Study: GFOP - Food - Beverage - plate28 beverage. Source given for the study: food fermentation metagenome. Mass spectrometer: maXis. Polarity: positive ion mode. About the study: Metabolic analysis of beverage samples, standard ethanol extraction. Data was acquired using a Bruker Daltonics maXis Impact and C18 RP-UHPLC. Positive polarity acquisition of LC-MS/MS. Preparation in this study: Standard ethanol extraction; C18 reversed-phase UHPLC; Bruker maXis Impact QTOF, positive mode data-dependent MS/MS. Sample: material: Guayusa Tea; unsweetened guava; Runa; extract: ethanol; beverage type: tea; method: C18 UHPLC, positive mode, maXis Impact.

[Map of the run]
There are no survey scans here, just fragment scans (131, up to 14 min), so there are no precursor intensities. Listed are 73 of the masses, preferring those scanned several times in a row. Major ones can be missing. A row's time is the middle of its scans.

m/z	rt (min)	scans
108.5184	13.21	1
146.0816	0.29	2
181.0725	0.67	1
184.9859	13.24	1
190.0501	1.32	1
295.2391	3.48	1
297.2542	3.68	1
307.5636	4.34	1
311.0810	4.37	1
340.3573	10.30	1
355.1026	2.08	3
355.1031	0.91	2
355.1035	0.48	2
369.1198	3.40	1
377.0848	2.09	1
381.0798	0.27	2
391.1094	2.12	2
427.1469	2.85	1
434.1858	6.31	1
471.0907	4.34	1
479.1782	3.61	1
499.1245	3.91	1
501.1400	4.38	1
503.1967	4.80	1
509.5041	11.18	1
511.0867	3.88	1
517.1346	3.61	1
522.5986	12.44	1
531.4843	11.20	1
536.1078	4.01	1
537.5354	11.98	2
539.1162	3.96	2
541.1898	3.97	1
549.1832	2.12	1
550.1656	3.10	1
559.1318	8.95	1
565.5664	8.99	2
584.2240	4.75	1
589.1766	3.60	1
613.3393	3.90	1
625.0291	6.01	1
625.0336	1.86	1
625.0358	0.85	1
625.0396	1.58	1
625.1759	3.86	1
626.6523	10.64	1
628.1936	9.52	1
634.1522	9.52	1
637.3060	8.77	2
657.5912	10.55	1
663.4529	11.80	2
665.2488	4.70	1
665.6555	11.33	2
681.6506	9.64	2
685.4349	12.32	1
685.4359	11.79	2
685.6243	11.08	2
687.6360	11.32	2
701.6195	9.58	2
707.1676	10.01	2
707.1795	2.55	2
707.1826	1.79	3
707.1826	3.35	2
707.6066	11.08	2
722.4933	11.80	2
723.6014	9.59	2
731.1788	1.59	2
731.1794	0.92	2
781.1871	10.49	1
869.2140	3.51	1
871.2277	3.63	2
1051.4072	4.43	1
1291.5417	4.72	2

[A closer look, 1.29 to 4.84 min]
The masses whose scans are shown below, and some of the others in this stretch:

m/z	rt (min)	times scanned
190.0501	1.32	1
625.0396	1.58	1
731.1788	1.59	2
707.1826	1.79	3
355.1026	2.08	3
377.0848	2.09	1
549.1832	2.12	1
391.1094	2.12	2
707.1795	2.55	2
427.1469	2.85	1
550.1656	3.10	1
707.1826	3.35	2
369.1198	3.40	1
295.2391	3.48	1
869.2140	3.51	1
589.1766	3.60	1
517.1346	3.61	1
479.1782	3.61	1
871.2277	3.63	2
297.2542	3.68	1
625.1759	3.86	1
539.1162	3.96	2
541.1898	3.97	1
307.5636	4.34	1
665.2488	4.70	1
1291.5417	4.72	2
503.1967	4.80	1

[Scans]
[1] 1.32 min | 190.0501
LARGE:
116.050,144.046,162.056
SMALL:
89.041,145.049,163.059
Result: [M+H]+ of C10H7NO3, probably Kynurenic acid, O=C(O)c1cc(=O)c2ccccc2[nH]1. Class: Quinolines and derivatives.
Peaks:
  116.050 C8H6N+ (C2H2O3 lost)
  144.046 C9H6NO+ (CH2O2 lost)
  162.056 C9H8NO2+ (CO lost)
Structure candidates for C10H7NO3 [M+H]+, most likely first:
  Kynurenic acid, O=C(O)c1cc(=O)c2ccccc2[nH]1 (79%)
  8-hydroxy-2-quinolinecarboxylic acid, O=C(O)c1ccc2cccc(O)c2n1 (5%)
  not listed (16%)

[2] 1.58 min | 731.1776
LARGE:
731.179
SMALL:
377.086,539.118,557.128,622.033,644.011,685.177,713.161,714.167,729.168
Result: Ion formula C32H36NaO18+; adduct and structure open.

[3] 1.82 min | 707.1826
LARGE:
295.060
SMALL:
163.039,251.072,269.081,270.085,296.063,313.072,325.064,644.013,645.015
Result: [M+H]+ of C32H34O18; a weak lead is O=C(OC1CC(O)(C(=O)O)CC(O)C1O)C1=Cc2cc(O)c(O)cc2C(c2ccc(O)c(O)c2)C1C(=O)OC1CC(O)(C(=O)O)CC(O)C1O or something close to it. Class: Aryltetralin lignans.
Peaks:
  163.039 C9H7O3+
  269.081 C16H13O4+
  295.060 C17H11O5+
  313.072 C17H13O6+
Structure candidates for C32H34O18 [M+H]+, most likely first:
  O=C(OC1CC(O)(C(=O)O)CC(O)C1O)C1=Cc2cc(O)c(O)cc2C(c2ccc(O)c(O)c2)C1C(=O)OC1CC(O)(C(=O)O)CC(O)C1O (37%)
  O=C(C=Cc1cc(O)c2c(c1)C(c1ccc(O)c(O)c1)C(C(=O)OC1CC(O)(C(=O)O)CC(O)C1O)O2)OC1CC(O)(C(=O)O)CC(O)C1O (4%)
  O=C(C=Cc1ccc(O)c2c1C(C(=O)OC1CC(O)(C(=O)O)CC(O)C1O)C(c1ccc(O)c(O)c1)O2)OC1CC(O)(C(=O)O)CC(O)C1O (4%)
  O=C(C=Cc1cc(O)c2c(c1)C(C(=O)OC1CC(O)(C(=O)O)CC(O)C1O)C(c1ccc(O)c(O)c1)O2)OC1CC(O)(C(=O)O)CC(O)C1O (3%)
  not listed (52%)

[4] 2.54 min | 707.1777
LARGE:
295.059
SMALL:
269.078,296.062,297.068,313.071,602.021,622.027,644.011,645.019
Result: [M+H]+ of C32H34O18; a weak lead is O=C(OC1CC(O)(C(=O)O)CC(O)C1O)C1=Cc2cc(O)c(O)cc2C(c2ccc(O)c(O)c2)C1C(=O)OC1CC(O)(C(=O)O)CC(O)C1O or something close to it. Class: Aryltetralin lignans.
Peaks:
  295.059 C17H11O5+
  313.071 C17H13O6+
Structure candidates for C32H34O18 [M+H]+, most likely first:
  O=C(OC1CC(O)(C(=O)O)CC(O)C1O)C1=Cc2cc(O)c(O)cc2C(c2ccc(O)c(O)c2)C1C(=O)OC1CC(O)(C(=O)O)CC(O)C1O (31%)
  O=C(C=Cc1cc(O)c2c(c1)C(c1ccc(O)c(O)c1)C(C(=O)OC1CC(O)(C(=O)O)CC(O)C1O)O2)OC1CC(O)(C(=O)O)CC(O)C1O (4%)
  O=C(C=Cc1ccc(O)c2c1C(C(=O)OC1CC(O)(C(=O)O)CC(O)C1O)C(c1ccc(O)c(O)c1)O2)OC1CC(O)(C(=O)O)CC(O)C1O (4%)
  O=C(C=Cc1cc(O)c2c(c1)C(C(=O)OC1CC(O)(C(=O)O)CC(O)C1O)C(c1ccc(O)c(O)c1)O2)OC1CC(O)(C(=O)O)CC(O)C1O (3%)
  not listed (58%)

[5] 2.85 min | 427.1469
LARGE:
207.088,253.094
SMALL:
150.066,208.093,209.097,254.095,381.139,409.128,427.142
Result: Tentative formulas, best first: C17H23N4O9+ 0.44.

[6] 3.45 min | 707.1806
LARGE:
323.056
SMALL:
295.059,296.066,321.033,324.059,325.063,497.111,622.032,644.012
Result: Likely formula C32H34O18 ([M+H]+, ion C32H35O18+).
Peaks:
  323.056 C18H11O6+
  497.111 C25H21O11+
Structure candidates for C32H34O18 [M+H]+, most likely first:
  O=C(C=Cc1cc(O)c2c(c1)C(C(=O)OC1CC(O)(C(=O)O)CC(O)C1O)C(c1ccc(O)c(O)c1)O2)OC1CC(O)(C(=O)O)CC(O)C1O (15%)
  O=C(OC1CC(O)(C(=O)O)CC(O)C1O)C1=Cc2cc(O)c(O)cc2C(c2ccc(O)c(O)c2)C1C(=O)OC1CC(O)(C(=O)O)CC(O)C1O (14%)
  O=C(C=Cc1cc(O)c(O)c(-c2cc(C=CC(=O)OC3CC(O)(C(=O)O)CC(O)C3O)cc(O)c2O)c1)OC1CC(O)(C(=O)O)CC(O)C1O (9%)
  O=C(C=Cc1ccc(O)c2c1C(C(=O)OC1CC(O)(C(=O)O)CC(O)C1O)C(c1ccc(O)c(O)c1)O2)OC1CC(O)(C(=O)O)CC(O)C1O (7%)
  O=C(C=Cc1cc(O)c(O)cc1-c1cc(O)c(O)cc1C=CC(=O)OC1CC(O)(C(=O)O)CC(O)C1O)OC1CC(O)(C(=O)O)CC(O)C1O (7%)
  not listed (48%)

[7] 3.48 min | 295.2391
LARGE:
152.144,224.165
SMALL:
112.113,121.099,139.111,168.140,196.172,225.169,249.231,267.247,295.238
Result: Small ions: 152.144 C10H18N+, 112.113 C7H14N+. Tentative formulas, best first: C17H31N2O2+ 0.46.

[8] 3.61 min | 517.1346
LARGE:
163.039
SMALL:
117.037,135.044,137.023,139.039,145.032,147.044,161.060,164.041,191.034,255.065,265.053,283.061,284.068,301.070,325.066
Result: [M+H]+ of C25H24O12; a weak lead is Isochlorogenic acid A, O=C(C=Cc1ccc(O)c(O)c1)OC1CC(O)(C(=O)O)CC(OC(=O)C=Cc2ccc(O)c(O)c2)C1O or something close to it.
Peaks:
  135.044 C8H7O2+
  139.039 C7H7O3+
  147.044 C9H7O2+
  161.060 C10H9O2+
  163.039 C9H7O3+
  191.034 C10H7O4+
  255.065 C15H11O4+
  283.061 C16H11O5+
  301.070 C16H13O6+
Structure candidates for C25H24O12 [M+H]+, most likely first:
  Isochlorogenic acid A, O=C(C=Cc1ccc(O)c(O)c1)OC1CC(O)(C(=O)O)CC(OC(=O)C=Cc2ccc(O)c(O)c2)C1O (12%)
  O=C(O)C1(O)CC(O)C(O)(C(=O)C=Cc2ccc(O)c(O)c2)C(O)(C(=O)C=Cc2ccc(O)c(O)c2)C1 (12%)
  Cynarin, O=C(C=Cc1ccc(O)c(O)c1)OC1CC(OC(=O)C=Cc2ccc(O)c(O)c2)(C(=O)O)CC(O)C1O (7%)
  3,4-di-O-caffeoylquinic acid, O=C(C=Cc1ccc(O)c(O)c1)OC1CC(O)(C(=O)O)CC(O)C1OC(=O)C=Cc1ccc(O)c(O)c1 (7%)
  O=C(C=Cc1ccc(O)c(O)c1)C1C(O)C(O)(C(=O)C=Cc2ccc(O)c(O)c2)C(O)CC1(O)C(=O)O (6%)
  not listed (56%)

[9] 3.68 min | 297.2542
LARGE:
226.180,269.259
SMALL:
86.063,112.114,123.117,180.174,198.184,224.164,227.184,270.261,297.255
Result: Precursor loses CO to 269.259. Small ions: 123.117 C9H15+. Tentative formulas, best first: C17H33N2O2+ 0.33.

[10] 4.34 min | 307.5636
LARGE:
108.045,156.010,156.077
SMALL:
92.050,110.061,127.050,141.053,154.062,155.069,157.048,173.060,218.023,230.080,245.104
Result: No annotation.

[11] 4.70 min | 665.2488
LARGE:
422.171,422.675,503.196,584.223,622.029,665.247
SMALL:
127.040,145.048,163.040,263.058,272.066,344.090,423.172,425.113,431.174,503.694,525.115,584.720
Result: Precursor loses C6H10O5 to 503.196. Small ions: 127.040 C6H7O3+.

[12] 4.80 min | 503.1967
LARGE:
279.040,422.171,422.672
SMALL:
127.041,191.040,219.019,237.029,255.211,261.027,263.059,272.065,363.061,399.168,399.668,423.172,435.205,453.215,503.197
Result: No confident match or formula.

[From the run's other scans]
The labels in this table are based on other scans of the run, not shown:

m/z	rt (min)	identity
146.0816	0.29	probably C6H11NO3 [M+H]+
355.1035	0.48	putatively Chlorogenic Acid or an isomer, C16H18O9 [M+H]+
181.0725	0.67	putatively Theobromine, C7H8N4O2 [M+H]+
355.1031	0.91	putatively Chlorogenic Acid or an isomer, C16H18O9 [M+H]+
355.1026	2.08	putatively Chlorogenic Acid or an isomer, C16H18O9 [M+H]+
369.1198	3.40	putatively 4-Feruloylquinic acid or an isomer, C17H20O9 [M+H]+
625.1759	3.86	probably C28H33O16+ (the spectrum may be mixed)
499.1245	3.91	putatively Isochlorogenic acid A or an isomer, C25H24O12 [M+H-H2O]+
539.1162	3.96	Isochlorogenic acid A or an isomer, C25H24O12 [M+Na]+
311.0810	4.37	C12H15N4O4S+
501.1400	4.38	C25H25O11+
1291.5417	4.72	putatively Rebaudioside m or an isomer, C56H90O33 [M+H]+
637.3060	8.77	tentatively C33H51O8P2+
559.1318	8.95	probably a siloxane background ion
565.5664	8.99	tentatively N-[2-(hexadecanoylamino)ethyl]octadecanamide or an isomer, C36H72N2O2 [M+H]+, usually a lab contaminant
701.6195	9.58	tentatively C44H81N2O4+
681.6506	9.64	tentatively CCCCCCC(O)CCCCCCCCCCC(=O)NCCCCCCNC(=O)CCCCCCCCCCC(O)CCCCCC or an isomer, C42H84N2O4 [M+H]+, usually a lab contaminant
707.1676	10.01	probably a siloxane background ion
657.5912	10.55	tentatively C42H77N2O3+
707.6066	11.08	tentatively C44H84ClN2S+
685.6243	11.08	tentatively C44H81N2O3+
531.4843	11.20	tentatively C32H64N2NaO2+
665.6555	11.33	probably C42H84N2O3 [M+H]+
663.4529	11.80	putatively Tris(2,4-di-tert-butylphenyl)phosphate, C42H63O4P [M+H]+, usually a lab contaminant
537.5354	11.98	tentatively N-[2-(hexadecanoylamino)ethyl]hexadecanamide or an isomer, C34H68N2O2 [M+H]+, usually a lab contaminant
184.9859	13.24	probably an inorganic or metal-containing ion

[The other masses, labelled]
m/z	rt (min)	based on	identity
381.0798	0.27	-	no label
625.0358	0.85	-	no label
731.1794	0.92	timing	probably [2M+Na]+ of the molecule that gives 355.1031 (putatively Chlorogenic Acid or an isomer)
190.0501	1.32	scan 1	likely Kynurenic acid, C10H7NO3 [M+H]+
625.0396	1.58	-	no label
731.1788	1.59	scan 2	probably C32H36NaO18+
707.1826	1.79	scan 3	tentatively O=C(OC1CC(O)(C(=O)O)CC(O)C1O)C1=Cc2cc(O)c(O)cc2C(c2ccc(O)c(O)c2)C1C(=O)OC1CC(O)(C(=O)O)CC(O)C1O or an isomer, C32H34O18 [M+H]+
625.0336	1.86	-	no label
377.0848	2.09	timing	probably [M+Na]+ of the molecule that gives 355.1026 (putatively Chlorogenic Acid or an isomer)
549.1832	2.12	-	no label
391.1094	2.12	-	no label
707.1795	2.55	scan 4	tentatively O=C(OC1CC(O)(C(=O)O)CC(O)C1O)C1=Cc2cc(O)c(O)cc2C(c2ccc(O)c(O)c2)C1C(=O)OC1CC(O)(C(=O)O)CC(O)C1O or an isomer, C32H34O18 [M+H]+
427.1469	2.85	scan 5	no label
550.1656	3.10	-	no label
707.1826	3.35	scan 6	probably C32H34O18 [M+H]+
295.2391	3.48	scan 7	no label
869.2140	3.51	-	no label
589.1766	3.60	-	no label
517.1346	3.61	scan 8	tentatively Isochlorogenic acid A or an isomer, C25H24O12 [M+H]+
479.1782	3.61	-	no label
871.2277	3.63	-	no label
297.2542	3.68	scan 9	no label
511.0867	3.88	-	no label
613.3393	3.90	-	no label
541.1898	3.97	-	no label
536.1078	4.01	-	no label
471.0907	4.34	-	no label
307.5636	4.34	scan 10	no label
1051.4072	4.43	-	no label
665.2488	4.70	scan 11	no label
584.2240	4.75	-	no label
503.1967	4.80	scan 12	no label
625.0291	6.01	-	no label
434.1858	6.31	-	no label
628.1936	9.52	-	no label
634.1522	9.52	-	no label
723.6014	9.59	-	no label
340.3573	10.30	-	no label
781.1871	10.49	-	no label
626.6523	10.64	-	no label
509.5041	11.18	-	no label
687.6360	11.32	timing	probably [M+Na]+ of the molecule that gives 665.6555 (C42H84N2O3)
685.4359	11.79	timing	probably [M+Na]+ of the molecule that gives 663.4529 (putatively Tris(2,4-di-tert-butylphenyl)phosphate), usually a lab contaminant
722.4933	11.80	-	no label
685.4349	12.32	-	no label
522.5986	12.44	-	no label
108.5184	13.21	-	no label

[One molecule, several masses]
- At 0.91 min, 2 masses probably come from one molecule, putatively Chlorogenic Acid or an isomer (C16H18O9): 355.1031 [M+H]+ and 731.1794 [2M+Na]+.
- At 2.08 min, 2 masses probably come from one molecule, putatively Chlorogenic Acid or an isomer (C16H18O9): 355.1026 [M+H]+ and 377.0848 [M+Na]+.
- At 11.33 min, 2 masses probably come from one molecule, C42H84N2O3: 665.6555 [M+H]+ and 687.6360 [M+Na]+.
- At 11.80 min, 2 masses probably come from one molecule, putatively Tris(2,4-di-tert-butylphenyl)phosphate (C42H63O4P), usually a lab contaminant: 663.4529 [M+H]+ and 685.4359 [M+Na]+.